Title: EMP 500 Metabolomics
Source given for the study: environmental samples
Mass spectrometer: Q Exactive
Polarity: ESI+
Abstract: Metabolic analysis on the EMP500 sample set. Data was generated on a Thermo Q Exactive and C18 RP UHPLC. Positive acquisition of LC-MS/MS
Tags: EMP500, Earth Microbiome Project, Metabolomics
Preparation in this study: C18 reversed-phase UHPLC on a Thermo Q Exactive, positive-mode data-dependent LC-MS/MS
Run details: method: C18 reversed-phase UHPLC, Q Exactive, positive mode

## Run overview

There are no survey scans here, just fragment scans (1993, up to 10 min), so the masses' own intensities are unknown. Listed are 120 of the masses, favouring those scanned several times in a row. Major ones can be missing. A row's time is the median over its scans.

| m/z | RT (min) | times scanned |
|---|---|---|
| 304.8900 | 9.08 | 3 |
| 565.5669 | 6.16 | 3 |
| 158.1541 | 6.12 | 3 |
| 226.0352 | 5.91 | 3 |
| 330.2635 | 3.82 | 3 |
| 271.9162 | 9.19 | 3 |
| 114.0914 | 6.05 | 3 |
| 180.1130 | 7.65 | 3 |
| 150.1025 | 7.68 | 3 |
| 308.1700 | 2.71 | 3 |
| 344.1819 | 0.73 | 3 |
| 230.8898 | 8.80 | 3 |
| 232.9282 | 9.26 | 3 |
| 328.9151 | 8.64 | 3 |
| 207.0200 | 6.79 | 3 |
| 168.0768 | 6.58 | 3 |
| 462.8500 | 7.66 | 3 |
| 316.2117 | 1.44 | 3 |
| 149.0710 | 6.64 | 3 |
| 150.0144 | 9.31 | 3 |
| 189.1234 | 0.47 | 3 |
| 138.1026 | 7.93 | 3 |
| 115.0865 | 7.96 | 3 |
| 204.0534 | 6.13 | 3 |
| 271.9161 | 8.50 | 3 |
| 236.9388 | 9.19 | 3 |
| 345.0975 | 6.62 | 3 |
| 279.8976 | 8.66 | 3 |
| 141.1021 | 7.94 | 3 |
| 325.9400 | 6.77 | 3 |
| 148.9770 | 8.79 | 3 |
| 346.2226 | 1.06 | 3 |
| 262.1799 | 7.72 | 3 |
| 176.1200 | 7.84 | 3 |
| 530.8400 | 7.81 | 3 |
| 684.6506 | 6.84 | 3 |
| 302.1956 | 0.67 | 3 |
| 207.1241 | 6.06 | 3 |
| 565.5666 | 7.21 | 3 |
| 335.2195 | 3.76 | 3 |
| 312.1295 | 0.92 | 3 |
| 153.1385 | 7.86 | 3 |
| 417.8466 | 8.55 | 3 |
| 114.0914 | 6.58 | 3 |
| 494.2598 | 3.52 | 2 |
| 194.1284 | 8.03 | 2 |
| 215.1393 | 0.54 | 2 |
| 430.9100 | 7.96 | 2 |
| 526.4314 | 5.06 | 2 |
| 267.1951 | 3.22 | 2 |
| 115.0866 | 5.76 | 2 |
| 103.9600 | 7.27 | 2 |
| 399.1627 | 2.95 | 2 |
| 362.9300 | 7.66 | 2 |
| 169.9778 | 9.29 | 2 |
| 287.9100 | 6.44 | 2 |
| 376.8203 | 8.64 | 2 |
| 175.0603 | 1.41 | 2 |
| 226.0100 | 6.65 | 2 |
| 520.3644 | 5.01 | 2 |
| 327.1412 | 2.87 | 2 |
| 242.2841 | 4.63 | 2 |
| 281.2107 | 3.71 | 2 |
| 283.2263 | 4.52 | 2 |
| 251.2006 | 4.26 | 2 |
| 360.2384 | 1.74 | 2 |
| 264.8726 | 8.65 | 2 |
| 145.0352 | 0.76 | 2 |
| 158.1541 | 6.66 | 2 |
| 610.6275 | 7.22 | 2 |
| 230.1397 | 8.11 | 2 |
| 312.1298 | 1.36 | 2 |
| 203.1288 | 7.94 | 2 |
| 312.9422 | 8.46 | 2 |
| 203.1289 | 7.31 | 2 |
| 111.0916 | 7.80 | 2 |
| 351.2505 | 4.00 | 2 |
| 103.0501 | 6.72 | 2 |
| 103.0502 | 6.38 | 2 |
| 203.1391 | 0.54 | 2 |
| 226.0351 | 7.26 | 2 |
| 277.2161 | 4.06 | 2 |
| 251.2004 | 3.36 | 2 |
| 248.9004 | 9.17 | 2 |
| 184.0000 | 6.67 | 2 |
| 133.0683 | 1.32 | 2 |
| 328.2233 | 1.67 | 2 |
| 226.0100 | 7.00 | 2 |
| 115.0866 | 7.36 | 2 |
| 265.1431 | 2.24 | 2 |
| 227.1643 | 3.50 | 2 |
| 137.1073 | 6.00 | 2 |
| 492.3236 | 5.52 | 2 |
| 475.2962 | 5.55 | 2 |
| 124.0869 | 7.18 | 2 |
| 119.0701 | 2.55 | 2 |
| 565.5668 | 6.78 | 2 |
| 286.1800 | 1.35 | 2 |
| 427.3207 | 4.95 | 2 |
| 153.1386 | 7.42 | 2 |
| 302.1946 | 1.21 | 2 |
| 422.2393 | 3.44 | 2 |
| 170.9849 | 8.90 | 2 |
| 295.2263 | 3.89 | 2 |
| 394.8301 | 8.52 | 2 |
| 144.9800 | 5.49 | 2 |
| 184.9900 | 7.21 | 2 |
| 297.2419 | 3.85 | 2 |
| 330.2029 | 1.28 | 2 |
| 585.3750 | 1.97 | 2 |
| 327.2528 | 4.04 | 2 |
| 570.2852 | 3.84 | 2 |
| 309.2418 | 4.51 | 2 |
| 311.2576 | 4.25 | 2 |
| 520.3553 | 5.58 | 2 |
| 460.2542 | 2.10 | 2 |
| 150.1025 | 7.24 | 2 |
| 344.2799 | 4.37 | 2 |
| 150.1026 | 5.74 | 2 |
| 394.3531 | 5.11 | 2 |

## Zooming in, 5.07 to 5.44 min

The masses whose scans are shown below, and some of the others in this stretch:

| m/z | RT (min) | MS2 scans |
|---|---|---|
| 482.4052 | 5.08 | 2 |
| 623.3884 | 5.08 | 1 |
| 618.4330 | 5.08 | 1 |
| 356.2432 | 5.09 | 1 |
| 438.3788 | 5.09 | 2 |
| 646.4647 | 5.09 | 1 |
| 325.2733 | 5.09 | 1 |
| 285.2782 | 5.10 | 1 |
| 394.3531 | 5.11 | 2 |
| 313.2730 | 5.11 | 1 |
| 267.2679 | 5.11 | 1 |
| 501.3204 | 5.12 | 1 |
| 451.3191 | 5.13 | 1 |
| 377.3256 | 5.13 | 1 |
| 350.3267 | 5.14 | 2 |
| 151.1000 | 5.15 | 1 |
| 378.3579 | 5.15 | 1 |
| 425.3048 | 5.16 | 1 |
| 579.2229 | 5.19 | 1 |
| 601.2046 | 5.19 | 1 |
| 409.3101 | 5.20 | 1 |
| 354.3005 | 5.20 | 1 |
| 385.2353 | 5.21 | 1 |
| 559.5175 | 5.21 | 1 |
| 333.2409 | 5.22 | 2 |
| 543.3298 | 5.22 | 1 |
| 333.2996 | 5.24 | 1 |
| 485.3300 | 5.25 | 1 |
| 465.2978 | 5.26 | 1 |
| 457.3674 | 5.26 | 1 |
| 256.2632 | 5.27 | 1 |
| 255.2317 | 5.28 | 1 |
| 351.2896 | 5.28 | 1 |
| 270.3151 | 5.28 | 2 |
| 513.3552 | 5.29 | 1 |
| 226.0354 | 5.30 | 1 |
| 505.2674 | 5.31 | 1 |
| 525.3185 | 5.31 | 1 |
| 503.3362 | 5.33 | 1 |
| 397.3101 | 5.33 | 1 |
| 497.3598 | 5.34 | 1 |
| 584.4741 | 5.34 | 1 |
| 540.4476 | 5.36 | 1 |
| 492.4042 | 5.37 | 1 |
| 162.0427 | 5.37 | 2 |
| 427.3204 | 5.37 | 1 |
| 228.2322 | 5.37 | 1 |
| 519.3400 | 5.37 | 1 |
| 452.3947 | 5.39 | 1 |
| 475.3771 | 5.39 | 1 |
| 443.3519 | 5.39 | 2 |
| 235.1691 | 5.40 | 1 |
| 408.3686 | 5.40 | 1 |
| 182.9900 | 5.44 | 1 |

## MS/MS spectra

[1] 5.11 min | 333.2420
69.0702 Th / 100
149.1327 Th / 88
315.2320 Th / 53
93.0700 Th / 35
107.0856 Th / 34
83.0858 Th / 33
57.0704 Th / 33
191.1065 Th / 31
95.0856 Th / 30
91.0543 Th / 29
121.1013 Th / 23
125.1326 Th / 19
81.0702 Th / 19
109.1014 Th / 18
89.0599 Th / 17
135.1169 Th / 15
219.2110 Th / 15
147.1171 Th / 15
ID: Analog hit: FA 20:3 | [M+H-H2O]+ | delta +43.9898 | +CO2. Ion formula C21H33O3+. Treat the relationship as a lead only.
Assigned peaks: 57.0704 C4H9+ | 69.0702 C5H9+ | 81.0702 C6H9+ | 83.0858 C6H11+ | 91.0543 C7H7+ | 93.0700 C7H9+ | 95.0856 C7H11+ | 107.0856 C8H11+ | 109.1014 C8H13+ | 121.1013 C9H13+ | 135.1169 C10H15+ | 147.1171 C11H15+ | 149.1327 C11H17+ | 191.1065 C12H15O2+ | 315.2320 C21H31O2+ (loss of H2O)

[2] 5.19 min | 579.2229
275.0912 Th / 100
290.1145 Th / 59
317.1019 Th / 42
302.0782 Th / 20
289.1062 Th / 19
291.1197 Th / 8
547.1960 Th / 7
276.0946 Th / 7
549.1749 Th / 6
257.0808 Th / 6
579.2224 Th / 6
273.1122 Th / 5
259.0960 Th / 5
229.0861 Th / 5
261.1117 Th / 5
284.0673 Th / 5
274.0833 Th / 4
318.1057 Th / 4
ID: Possibly a dimer of the ion at 290.1145. Candidate ion formulas, none certain: C32H35O10+ 0.60. The first would be C32H34O10 as [M+H]+. Under C32H35O10+: fragment formulas: 549.1749 C30H29O10+, 547.1960 C31H31O9+, 317.1019 C17H17O6+, 289.1062 C16H17O5+, 275.0912 C15H15O5+, 273.1122 C16H17O4+, 261.1117 C15H17O4+, 259.0960 C15H15O4+, 257.0808 C15H13O4+, 229.0861 C14H13O3+.

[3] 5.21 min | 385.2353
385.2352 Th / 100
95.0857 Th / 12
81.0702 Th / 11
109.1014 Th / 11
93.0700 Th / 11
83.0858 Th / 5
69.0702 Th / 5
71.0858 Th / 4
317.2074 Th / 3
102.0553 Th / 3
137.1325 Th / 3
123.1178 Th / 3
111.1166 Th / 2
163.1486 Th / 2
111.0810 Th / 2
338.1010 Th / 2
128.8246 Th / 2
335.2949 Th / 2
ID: C22H34NaO4+; most likely C22H34O4 as [M+Na]+. No structure assigned. This scan alone may not settle the call. Estimated probability 0.81.
Assigned peaks: 69.0702 C5H9+ | 71.0858 C5H11+ | 81.0702 C6H9+ | 83.0858 C6H11+ | 93.0700 C7H9+ | 95.0857 C7H11+ | 109.1014 C8H13+ | 111.0810 C7H11O+ | 111.1166 C8H15+ | 123.1178 C9H15+ | 137.1325 C10H17+ | 163.1486 C12H19+ | 317.2074 C18H30NaO3+ (loss of C4H4O) | 385.2352 precursor

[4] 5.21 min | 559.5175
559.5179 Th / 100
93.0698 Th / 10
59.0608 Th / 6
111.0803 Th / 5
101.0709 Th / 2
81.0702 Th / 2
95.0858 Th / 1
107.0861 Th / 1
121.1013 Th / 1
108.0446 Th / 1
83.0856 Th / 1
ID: Candidate ion formulas, none certain: C36H67N2O2+ 0.58. The first would be C36H66N2O2 as [M+H]+. Under C36H67N2O2+: assigned product ions: 121.1013 C9H13+, 111.0803 C7H11O+, 108.0446 C6H6NO+, 107.0861 C8H11+, 101.0709 C4H9N2O+, 95.0858 C7H11+, 93.0698 C7H9+, 83.0856 C6H11+, 81.0702 C6H9+, 59.0608 C2H7N2+.

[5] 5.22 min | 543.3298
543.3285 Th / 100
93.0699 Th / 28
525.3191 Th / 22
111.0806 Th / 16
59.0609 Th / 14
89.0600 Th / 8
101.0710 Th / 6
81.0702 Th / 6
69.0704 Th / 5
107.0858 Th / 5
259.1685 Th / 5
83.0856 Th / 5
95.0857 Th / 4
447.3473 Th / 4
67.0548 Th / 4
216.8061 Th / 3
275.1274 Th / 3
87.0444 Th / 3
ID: Mass differences fit H2O to 525.3191. Small ions: 107.0858 C8H11+, 101.0710 C4H9N2O+, 95.0857 C7H11+, 93.0699 C7H9+, 89.0600 C4H9O2+, 87.0444 C4H7O2+, 83.0856 C6H11+, 81.0702 C6H9+, 69.0704 C5H9+, 67.0548 C5H7+, 59.0609 C2H7N2+. Often a marker: 89.0600 (polyethylene glycol unit); isomers are possible. Candidate ion formulas, none certain: C27H47N2O9+ 0.10.

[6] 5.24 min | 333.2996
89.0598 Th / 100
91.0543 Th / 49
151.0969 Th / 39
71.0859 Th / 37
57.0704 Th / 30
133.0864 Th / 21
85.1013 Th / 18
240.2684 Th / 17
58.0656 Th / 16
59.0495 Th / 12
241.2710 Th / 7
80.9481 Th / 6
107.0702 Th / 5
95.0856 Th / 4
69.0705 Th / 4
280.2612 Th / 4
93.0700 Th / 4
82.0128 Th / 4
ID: [M+H]+ of C19H40O4; a weak lead is 2-[2-(2-tridecoxyethoxy)ethoxy]ethanol, CCCCCCCCCCCCCOCCOCCOCCO or something close to it. Estimated probability 0.56. Class: Organooxygen compounds.
Assigned peaks: 57.0704 C4H9+ | 59.0495 C3H7O+ | 71.0859 C5H11+ | 85.1013 C6H13+ | 91.0543 C7H7+ | 95.0856 C7H11+ | 107.0702 C4H11O3+ | 151.0969 C6H15O4+

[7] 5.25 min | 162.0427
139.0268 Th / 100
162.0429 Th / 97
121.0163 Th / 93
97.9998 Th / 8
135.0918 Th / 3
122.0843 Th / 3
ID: Likely calcium adduct ion: CaC2H10N4O2+. Estimated probability 0.67.

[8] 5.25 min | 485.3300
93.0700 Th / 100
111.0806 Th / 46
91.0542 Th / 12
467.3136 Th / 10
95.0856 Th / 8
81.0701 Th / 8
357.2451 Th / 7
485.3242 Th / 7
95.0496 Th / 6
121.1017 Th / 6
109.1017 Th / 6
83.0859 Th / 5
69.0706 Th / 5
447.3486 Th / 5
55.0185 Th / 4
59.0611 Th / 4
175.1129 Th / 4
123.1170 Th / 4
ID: Small ions: 121.1017 C9H13+, 109.1017 C8H13+, 95.0856 C7H11+, 95.0496 C6H7O+, 93.0700 C7H9+, 91.0542 C7H7+, 83.0859 C6H11+, 81.0701 C6H9+, 69.0706 C5H9+. Candidate ion formulas, none certain: C27H49O5S+ 0.27.

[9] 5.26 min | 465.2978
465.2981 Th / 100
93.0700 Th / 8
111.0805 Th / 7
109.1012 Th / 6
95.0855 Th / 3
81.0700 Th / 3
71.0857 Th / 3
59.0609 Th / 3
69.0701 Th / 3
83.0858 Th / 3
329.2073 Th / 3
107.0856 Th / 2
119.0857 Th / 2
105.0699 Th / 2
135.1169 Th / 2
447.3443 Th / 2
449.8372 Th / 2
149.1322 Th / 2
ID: Ion formula probably C30H41O4+. This scan alone may not settle the call. Estimated probability 0.74.
Assigned peaks: 69.0701 C5H9+ | 71.0857 C5H11+ | 81.0700 C6H9+ | 83.0858 C6H11+ | 93.0700 C7H9+ | 95.0855 C7H11+ | 105.0699 C8H9+ | 107.0856 C8H11+ | 109.1012 C8H13+ | 111.0805 C7H11O+ | 119.0857 C9H11+ | 135.1169 C10H15+ | 149.1322 C11H17+ | 465.2981 precursor

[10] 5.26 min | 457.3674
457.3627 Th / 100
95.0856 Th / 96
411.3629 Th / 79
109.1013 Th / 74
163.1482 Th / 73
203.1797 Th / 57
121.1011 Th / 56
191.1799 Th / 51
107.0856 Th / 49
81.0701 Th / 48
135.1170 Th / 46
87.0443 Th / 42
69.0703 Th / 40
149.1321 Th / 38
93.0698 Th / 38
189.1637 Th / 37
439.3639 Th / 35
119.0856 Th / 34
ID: [M+H]+ of C30H48O3. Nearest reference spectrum Ursolic acid, CC1CCC2(C(=O)O)CCC3(C)C(=CCC4C5(C)CCC(O)C(C)(C)C5CCC43C)C2C1C; the fit is partial, so an isomer is as likely. Ambiguous: Oleanolic acid (CC1(C)CCC2(C(=O)O)CCC3(C)C(=CCC4C5(C)CCC(O)C(C)(C)C5CCC43C)C2C1) fits too. Belongs to Prenol lipids.
Assigned peaks: 69.0703 C5H9+ | 81.0701 C6H9+ | 93.0698 C7H9+ | 95.0856 C7H11+ | 107.0856 C8H11+ | 109.1013 C8H13+ | 119.0856 C9H11+ | 121.1011 C9H13+ | 135.1170 C10H15+ | 149.1321 C11H17+ | 163.1482 C12H19+ | 189.1637 C14H21+ | 191.1799 C14H23+ | 203.1797 C15H23+ | 411.3629 C29H47O+ (loss of CH2O2) | 457.3627 precursor

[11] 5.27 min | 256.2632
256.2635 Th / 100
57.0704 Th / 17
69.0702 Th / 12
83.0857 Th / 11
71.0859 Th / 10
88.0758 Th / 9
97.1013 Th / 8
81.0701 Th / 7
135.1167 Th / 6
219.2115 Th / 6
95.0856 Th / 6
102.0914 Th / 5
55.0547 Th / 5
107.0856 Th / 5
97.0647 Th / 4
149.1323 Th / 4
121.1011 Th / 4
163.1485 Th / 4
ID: C16H34NO+; most likely C16H33NO as [M+H]+. No structure assigned. Estimated probability 0.75.
Assigned peaks: 55.0547 C4H7+ | 57.0704 C4H9+ | 69.0702 C5H9+ | 71.0859 C5H11+ | 81.0701 C6H9+ | 83.0857 C6H11+ | 88.0758 C4H10NO+ | 95.0856 C7H11+ | 97.0647 C6H9O+ | 97.1013 C7H13+ | 102.0914 C5H12NO+ | 107.0856 C8H11+ | 121.1011 C9H13+ | 135.1167 C10H15+ | 256.2635 precursor
Ranked candidates for C16H33NO [M+H]+: Palmitamide, CCCCCCCCCCCCCCCC(N)=O: 0.23 | not listed: 0.77

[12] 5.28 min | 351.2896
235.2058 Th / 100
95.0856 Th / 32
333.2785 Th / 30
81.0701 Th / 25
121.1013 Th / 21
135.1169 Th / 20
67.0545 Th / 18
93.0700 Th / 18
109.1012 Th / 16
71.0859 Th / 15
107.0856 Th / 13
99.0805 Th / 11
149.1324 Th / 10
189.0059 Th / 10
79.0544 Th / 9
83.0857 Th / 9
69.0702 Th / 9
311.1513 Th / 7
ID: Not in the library, but it fragments like FA 18:3;O offset by +56.0626 = +C4H8. Formula C22H38O3, [M+H]+. Suggests C4H8 more (longer chain). The link is tentative.
Assigned peaks: 67.0545 C5H7+ | 69.0702 C5H9+ | 71.0859 C5H11+ | 79.0544 C6H7+ | 81.0701 C6H9+ | 83.0857 C6H11+ | 93.0700 C7H9+ | 95.0856 C7H11+ | 99.0805 C6H11O+ | 107.0856 C8H11+ | 109.1012 C8H13+ | 121.1013 C9H13+ | 135.1169 C10H15+ | 149.1324 C11H17+ | 235.2058 C16H27O+ | 333.2785 C22H37O2+ (loss of H2O)

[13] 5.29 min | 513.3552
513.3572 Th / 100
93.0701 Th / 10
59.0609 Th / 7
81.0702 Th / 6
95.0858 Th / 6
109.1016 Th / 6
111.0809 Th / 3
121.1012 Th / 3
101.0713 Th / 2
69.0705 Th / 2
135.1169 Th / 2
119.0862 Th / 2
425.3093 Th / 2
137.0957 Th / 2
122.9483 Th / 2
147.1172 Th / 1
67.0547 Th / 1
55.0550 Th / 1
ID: Small ions: 147.1172 C11H15+, 135.1169 C10H15+, 121.1012 C9H13+, 119.0862 C9H11+, 111.0809 C7H11O+, 109.1016 C8H13+, 101.0713 C4H9N2O+, 95.0858 C7H11+, 93.0701 C7H9+, 81.0702 C6H9+, 69.0705 C5H9+, 67.0547 C5H7+, 59.0609 C2H7N2+, 55.0550 C4H7+. Candidate ion formulas, none certain: C27H49N2O7+ 0.09.

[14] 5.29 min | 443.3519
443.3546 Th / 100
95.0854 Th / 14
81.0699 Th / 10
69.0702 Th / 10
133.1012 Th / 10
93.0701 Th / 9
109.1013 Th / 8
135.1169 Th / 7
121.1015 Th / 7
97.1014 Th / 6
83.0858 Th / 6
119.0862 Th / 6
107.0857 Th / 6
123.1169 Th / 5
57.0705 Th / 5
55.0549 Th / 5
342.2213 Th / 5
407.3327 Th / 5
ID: C29H47O3+; most likely C29H46O3 as [M+H]+. No structure assigned. Estimated probability 0.73.
Assigned peaks: 55.0549 C4H7+ | 57.0705 C4H9+ | 69.0702 C5H9+ | 81.0699 C6H9+ | 83.0858 C6H11+ | 93.0701 C7H9+ | 95.0854 C7H11+ | 97.1014 C7H13+ | 107.0857 C8H11+ | 109.1013 C8H13+ | 119.0862 C9H11+ | 121.1015 C9H13+ | 123.1169 C9H15+ | 133.1012 C10H13+ | 135.1169 C10H15+ | 407.3327 C29H43O+ (loss of 2 H2O) | 443.3546 precursor

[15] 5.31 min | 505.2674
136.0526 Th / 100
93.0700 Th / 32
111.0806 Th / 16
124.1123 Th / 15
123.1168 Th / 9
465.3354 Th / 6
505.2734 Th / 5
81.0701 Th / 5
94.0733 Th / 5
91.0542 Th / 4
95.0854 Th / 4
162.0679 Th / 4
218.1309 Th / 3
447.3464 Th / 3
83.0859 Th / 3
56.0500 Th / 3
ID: Small ions: 124.1123 C8H14N+, 123.1168 C9H15+, 93.0700 C7H9+, 81.0701 C6H9+. Candidate ion formulas, none certain: C23H42N2O8P+ 0.12.

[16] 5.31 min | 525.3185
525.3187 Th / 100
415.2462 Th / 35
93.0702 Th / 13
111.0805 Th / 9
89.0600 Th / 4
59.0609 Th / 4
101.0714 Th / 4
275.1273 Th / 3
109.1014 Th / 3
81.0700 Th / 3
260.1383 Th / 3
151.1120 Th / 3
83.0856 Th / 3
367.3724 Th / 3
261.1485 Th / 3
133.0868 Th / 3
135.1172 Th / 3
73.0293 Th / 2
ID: Ion formula C30H46NaO6+; adduct and structure open. This ion alone may not settle the call. Estimated probability 0.97.
Assigned peaks: 73.0293 C3H5O2+ | 81.0700 C6H9+ | 83.0856 C6H11+ | 93.0702 C7H9+ | 109.1014 C8H13+ | 111.0805 C7H11O+ | 135.1172 C10H15+ | 151.1120 C10H15O+ | 261.1485 C16H21O3+ | 275.1273 C16H19O4+ | 525.3187 precursor

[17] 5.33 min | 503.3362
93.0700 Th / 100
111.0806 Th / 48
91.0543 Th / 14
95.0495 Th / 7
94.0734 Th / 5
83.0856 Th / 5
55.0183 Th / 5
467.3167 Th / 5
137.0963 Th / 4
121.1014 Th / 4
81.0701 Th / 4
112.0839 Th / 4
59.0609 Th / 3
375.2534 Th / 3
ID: Ion formula C30H47O6+; adduct and structure open. Estimated probability 0.99.
Assigned peaks: 55.0183 C3H3O+ | 81.0701 C6H9+ | 83.0856 C6H11+ | 91.0543 C7H7+ | 93.0700 C7H9+ | 95.0495 C6H7O+ | 111.0806 C7H11O+ | 121.1014 C9H13+ | 137.0963 C9H13O+ | 467.3167 C30H43O4+ (loss of 2 H2O)

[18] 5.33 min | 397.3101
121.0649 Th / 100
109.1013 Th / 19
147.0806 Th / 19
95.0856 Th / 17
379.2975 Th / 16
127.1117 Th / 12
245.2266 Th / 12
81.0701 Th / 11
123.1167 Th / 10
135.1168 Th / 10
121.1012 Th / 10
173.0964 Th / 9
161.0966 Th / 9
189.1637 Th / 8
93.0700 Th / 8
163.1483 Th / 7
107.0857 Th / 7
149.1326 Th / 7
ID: C27H41O2+; most likely C27H40O2 as [M+H]+. No structure assigned. Estimated probability 0.77. Class: Steroids and steroid derivatives.
Assigned peaks: 81.0701 C6H9+ | 93.0700 C7H9+ | 95.0856 C7H11+ | 107.0857 C8H11+ | 109.1013 C8H13+ | 121.0649 C8H9O+ | 121.1012 C9H13+ | 123.1167 C9H15+ | 127.1117 C8H15O+ | 135.1168 C10H15+ | 147.0806 C10H11O+ | 149.1326 C11H17+ | 161.0966 C11H13O+ | 163.1483 C12H19+ | 173.0964 C12H13O+ | 189.1637 C14H21+ | 245.2266 C18H29+
Ranked candidates for C27H40O2 [M+H]+: CC(C)C(=O)CCC(C)C1CCC2C3CCC4=CC(=O)C=CC4(C)C3CCC12C (in silico): 0.11 | not listed: 0.89

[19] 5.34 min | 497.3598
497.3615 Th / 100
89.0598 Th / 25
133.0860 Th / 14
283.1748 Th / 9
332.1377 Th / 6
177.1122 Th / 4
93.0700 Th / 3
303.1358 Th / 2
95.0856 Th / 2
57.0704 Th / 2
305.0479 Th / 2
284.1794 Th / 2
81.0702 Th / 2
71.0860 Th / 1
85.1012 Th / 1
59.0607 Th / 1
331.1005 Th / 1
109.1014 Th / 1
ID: Ion formula probably C30H50NaO4+. This ion alone may not settle the call. Estimated probability 0.80.
Assigned peaks: 57.0704 C4H9+ | 71.0860 C5H11+ | 81.0702 C6H9+ | 93.0700 C7H9+ | 95.0856 C7H11+ | 497.3615 precursor

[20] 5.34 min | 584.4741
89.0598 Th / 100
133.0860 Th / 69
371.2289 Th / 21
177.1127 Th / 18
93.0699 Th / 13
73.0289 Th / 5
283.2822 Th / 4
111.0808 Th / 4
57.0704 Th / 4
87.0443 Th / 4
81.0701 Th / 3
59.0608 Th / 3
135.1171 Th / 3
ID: [M+NH4]+ of C30H62O9; a weak lead is CCCCCCCCCCCCCCOCCOCCOCCOCCOCCOCCOCCOCCO or something close to it. Estimated probability 0.60. Class: Organooxygen compounds.
Assigned peaks: 57.0704 C4H9+ | 73.0289 C3H5O2+ | 89.0598 C4H9O2+ | 93.0699 C7H9+ | 111.0808 C7H11O+ | 133.0860 C6H13O3+ | 177.1127 C8H17O4+ | 371.2289 C16H35O9+

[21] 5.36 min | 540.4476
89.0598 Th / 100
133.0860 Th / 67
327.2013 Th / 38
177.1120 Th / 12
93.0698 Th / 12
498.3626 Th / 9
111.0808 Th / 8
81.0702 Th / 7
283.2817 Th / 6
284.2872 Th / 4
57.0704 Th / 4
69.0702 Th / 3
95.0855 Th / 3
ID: [M+NH4]+ of C28H58O8; a weak lead is CCCCCCCCCCCCCCOCCOCCOCCOCCOCCOCCOCCO or something close to it. Estimated probability 0.58. Class: Organooxygen compounds.
Assigned peaks: 57.0704 C4H9+ | 81.0702 C6H9+ | 93.0698 C7H9+ | 111.0808 C7H11O+ | 327.2013 C14H31O8+

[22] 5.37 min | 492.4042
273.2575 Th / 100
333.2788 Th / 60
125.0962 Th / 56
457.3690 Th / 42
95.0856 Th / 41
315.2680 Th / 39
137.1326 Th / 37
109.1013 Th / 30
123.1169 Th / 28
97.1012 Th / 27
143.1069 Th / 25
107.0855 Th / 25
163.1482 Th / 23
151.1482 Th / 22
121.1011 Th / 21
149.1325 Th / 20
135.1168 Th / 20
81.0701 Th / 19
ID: Ion formula probably C30H54NO4+. Estimated probability 0.78.
Assigned peaks: 81.0701 C6H9+ | 95.0856 C7H11+ | 97.1012 C7H13+ | 107.0855 C8H11+ | 109.1013 C8H13+ | 121.1011 C9H13+ | 123.1169 C9H15+ | 125.0962 C8H13O+ | 135.1168 C10H15+ | 137.1326 C10H17+ | 143.1069 C8H15O2+ | 149.1325 C11H17+ | 151.1482 C11H19+ | 163.1482 C12H19+ | 273.2575 C20H33+ | 315.2680 C22H35O+ | 333.2788 C22H37O2+ | 457.3690 C30H49O3+ (loss of H2O + NH3)

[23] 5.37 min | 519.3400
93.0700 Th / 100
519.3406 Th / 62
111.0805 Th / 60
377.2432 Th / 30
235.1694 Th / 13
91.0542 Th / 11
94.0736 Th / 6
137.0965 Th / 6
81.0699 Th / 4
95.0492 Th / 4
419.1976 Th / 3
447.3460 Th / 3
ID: Small ions: 137.0965 C9H13O+, 93.0700 C7H9+, 91.0542 C7H7+.

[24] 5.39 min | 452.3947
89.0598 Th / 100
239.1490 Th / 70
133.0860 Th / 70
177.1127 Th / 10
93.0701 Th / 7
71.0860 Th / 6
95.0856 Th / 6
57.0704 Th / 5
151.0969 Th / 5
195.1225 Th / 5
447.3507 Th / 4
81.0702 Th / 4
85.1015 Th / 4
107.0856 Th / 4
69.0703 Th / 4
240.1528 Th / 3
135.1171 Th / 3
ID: [M+NH4]+ of C24H50O6; probably CCCCCCCCCCCCCCOCCOCCOCCOCCOCCO or a near isomer. Estimated probability 0.73. Class: Organooxygen compounds.
Assigned peaks: 57.0704 C4H9+ | 71.0860 C5H11+ | 81.0702 C6H9+ | 85.1015 C6H13+ | 93.0701 C7H9+ | 95.0856 C7H11+ | 151.0969 C6H15O4+ | 195.1225 C8H19O5+ | 239.1490 C10H23O6+

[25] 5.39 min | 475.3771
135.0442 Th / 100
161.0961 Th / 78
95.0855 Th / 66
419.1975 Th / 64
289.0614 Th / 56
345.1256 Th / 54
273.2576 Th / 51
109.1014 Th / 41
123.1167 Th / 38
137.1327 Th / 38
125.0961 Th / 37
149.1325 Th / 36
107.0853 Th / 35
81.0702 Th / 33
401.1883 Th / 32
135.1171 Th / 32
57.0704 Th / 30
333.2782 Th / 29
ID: Ion formula probably C30H51O4+. Estimated probability 0.81.
Assigned peaks: 57.0704 C4H9+ | 81.0702 C6H9+ | 95.0855 C7H11+ | 107.0853 C8H11+ | 109.1014 C8H13+ | 123.1167 C9H15+ | 125.0961 C8H13O+ | 135.0442 C8H7O2+ | 135.1171 C10H15+ | 137.1327 C10H17+ | 149.1325 C11H17+ | 161.0961 C11H13O+ | 273.2576 C20H33+ | 333.2782 C22H37O2+
Ranked candidates for C30H50O4 [M+H]+: eichlerianic acid, C=C(C)C1CCC2(C)C(CCC3C(C4(C)CCC(C(C)(C)O)O4)CCC32C)C1(C)CCC(=O)O: 0.20 | 20S,24S-epoxy-25-hydroxy-A-homo-4-oxadammaran-3-one, CC(C)(O)C1CCC(C)(C2CCC3(C)C2CCC2C4(C)CCC(=O)OC(C)(C)C4CCC23C)O1: 0.04 | not listed: 0.76

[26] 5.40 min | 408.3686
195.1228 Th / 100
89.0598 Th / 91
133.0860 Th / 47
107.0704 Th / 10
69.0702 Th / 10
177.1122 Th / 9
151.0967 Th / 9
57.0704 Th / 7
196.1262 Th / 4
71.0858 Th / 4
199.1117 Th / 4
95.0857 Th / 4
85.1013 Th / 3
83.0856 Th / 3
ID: [M+NH4]+ of C22H46O5; a weak lead is 2-[2-[2-(2-tetradecoxyethoxy)ethoxy]ethoxy]ethanol, CCCCCCCCCCCCCCOCCOCCOCCOCCO or something close to it. Estimated probability 0.63. Class: Organooxygen compounds.
Assigned peaks: 57.0704 C4H9+ | 69.0702 C5H9+ | 71.0858 C5H11+ | 107.0704 C4H11O3+ | 151.0967 C6H15O4+ | 195.1228 C8H19O5+

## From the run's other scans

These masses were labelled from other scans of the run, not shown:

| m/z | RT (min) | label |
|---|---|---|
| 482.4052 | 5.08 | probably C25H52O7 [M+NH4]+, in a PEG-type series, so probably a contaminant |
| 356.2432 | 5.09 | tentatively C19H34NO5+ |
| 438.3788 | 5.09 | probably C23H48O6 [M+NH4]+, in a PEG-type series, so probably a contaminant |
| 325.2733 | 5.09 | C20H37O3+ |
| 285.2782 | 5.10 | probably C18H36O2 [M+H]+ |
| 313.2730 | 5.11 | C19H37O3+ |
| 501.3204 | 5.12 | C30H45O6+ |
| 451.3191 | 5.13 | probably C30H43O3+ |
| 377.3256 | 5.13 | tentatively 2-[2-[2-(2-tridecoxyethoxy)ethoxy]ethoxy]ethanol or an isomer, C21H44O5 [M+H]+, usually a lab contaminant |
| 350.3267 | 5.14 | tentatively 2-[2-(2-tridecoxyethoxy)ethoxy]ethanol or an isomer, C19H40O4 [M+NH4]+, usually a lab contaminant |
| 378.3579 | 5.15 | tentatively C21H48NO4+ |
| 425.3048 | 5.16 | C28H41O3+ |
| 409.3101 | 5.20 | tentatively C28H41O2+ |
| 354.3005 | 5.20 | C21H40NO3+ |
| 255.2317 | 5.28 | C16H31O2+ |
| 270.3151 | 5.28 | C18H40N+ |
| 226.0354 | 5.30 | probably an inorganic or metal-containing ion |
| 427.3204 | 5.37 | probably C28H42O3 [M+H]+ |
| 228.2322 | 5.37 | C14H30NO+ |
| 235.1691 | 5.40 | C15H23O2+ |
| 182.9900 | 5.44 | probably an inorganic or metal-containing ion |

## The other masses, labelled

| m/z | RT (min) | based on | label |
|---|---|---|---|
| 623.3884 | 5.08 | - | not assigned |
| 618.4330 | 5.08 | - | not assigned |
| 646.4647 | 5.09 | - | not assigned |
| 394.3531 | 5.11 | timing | probably [M+NH4]+ of the molecule that gives 377.3256 (C21H44O5), usually a lab contaminant |
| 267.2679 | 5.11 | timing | probably [M+H-H2O]+ of the molecule that gives 285.2782 (C18H36O2) |
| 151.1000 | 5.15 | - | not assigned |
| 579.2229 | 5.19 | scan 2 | not assigned |
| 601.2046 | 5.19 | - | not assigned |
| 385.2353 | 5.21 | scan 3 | probably C22H34O4 [M+Na]+ |
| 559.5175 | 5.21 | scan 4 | not assigned |
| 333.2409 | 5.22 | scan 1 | C21H33O3+ |
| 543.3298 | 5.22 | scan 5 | not assigned |
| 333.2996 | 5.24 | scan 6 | tentatively 2-[2-(2-tridecoxyethoxy)ethoxy]ethanol or an isomer, C19H40O4 [M+H]+, usually a lab contaminant |
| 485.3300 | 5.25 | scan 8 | not assigned |
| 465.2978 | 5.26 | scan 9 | tentatively C30H41O4+ |
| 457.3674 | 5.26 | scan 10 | tentatively Ursolic acid or an isomer, C30H48O3 [M+H]+ |
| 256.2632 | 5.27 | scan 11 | probably C16H33NO [M+H]+ |
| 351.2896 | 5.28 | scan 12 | probably C22H38O3 [M+H]+ |
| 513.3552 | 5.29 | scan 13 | not assigned |
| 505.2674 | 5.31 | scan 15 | not assigned |
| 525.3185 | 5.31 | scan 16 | probably C30H46NaO6+ |
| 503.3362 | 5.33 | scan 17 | C30H47O6+ |
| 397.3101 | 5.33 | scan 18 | probably C27H40O2 [M+H]+ |
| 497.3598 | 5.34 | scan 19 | tentatively C30H50NaO4+ |
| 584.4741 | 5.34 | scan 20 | tentatively CCCCCCCCCCCCCCOCCOCCOCCOCCOCCOCCOCCOCCO or an isomer, C30H62O9 [M+NH4]+, usually a lab contaminant |
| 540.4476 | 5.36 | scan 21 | tentatively CCCCCCCCCCCCCCOCCOCCOCCOCCOCCOCCOCCO or an isomer, C28H58O8 [M+NH4]+, usually a lab contaminant |
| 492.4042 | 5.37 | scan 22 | tentatively C30H54NO4+ |
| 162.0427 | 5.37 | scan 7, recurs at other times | probably a calcium adduct ion (perhaps background, or a peak's tail) |
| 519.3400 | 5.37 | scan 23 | not assigned |
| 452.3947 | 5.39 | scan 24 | likely CCCCCCCCCCCCCCOCCOCCOCCOCCOCCO or an isomer, C24H50O6 [M+NH4]+, usually a lab contaminant |
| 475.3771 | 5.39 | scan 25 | tentatively C30H51O4+ |
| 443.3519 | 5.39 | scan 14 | probably C29H46O3 [M+H]+ |
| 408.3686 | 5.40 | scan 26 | tentatively 2-[2-[2-(2-tetradecoxyethoxy)ethoxy]ethoxy]ethanol or an isomer, C22H46O5 [M+NH4]+, usually a lab contaminant |

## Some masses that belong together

- At 5.10 min, 2 masses probably come from one molecule, C18H36O2: 285.2782 [M+H]+ and 267.2679 [M+H-H2O]+.
- At 5.13 min, 2 masses probably come from one molecule, tentatively 2-[2-[2-(2-tridecoxyethoxy)ethoxy]ethoxy]ethanol or an isomer (C21H44O5), usually a lab contaminant: 377.3256 [M+H]+ and 394.3531 [M+NH4]+.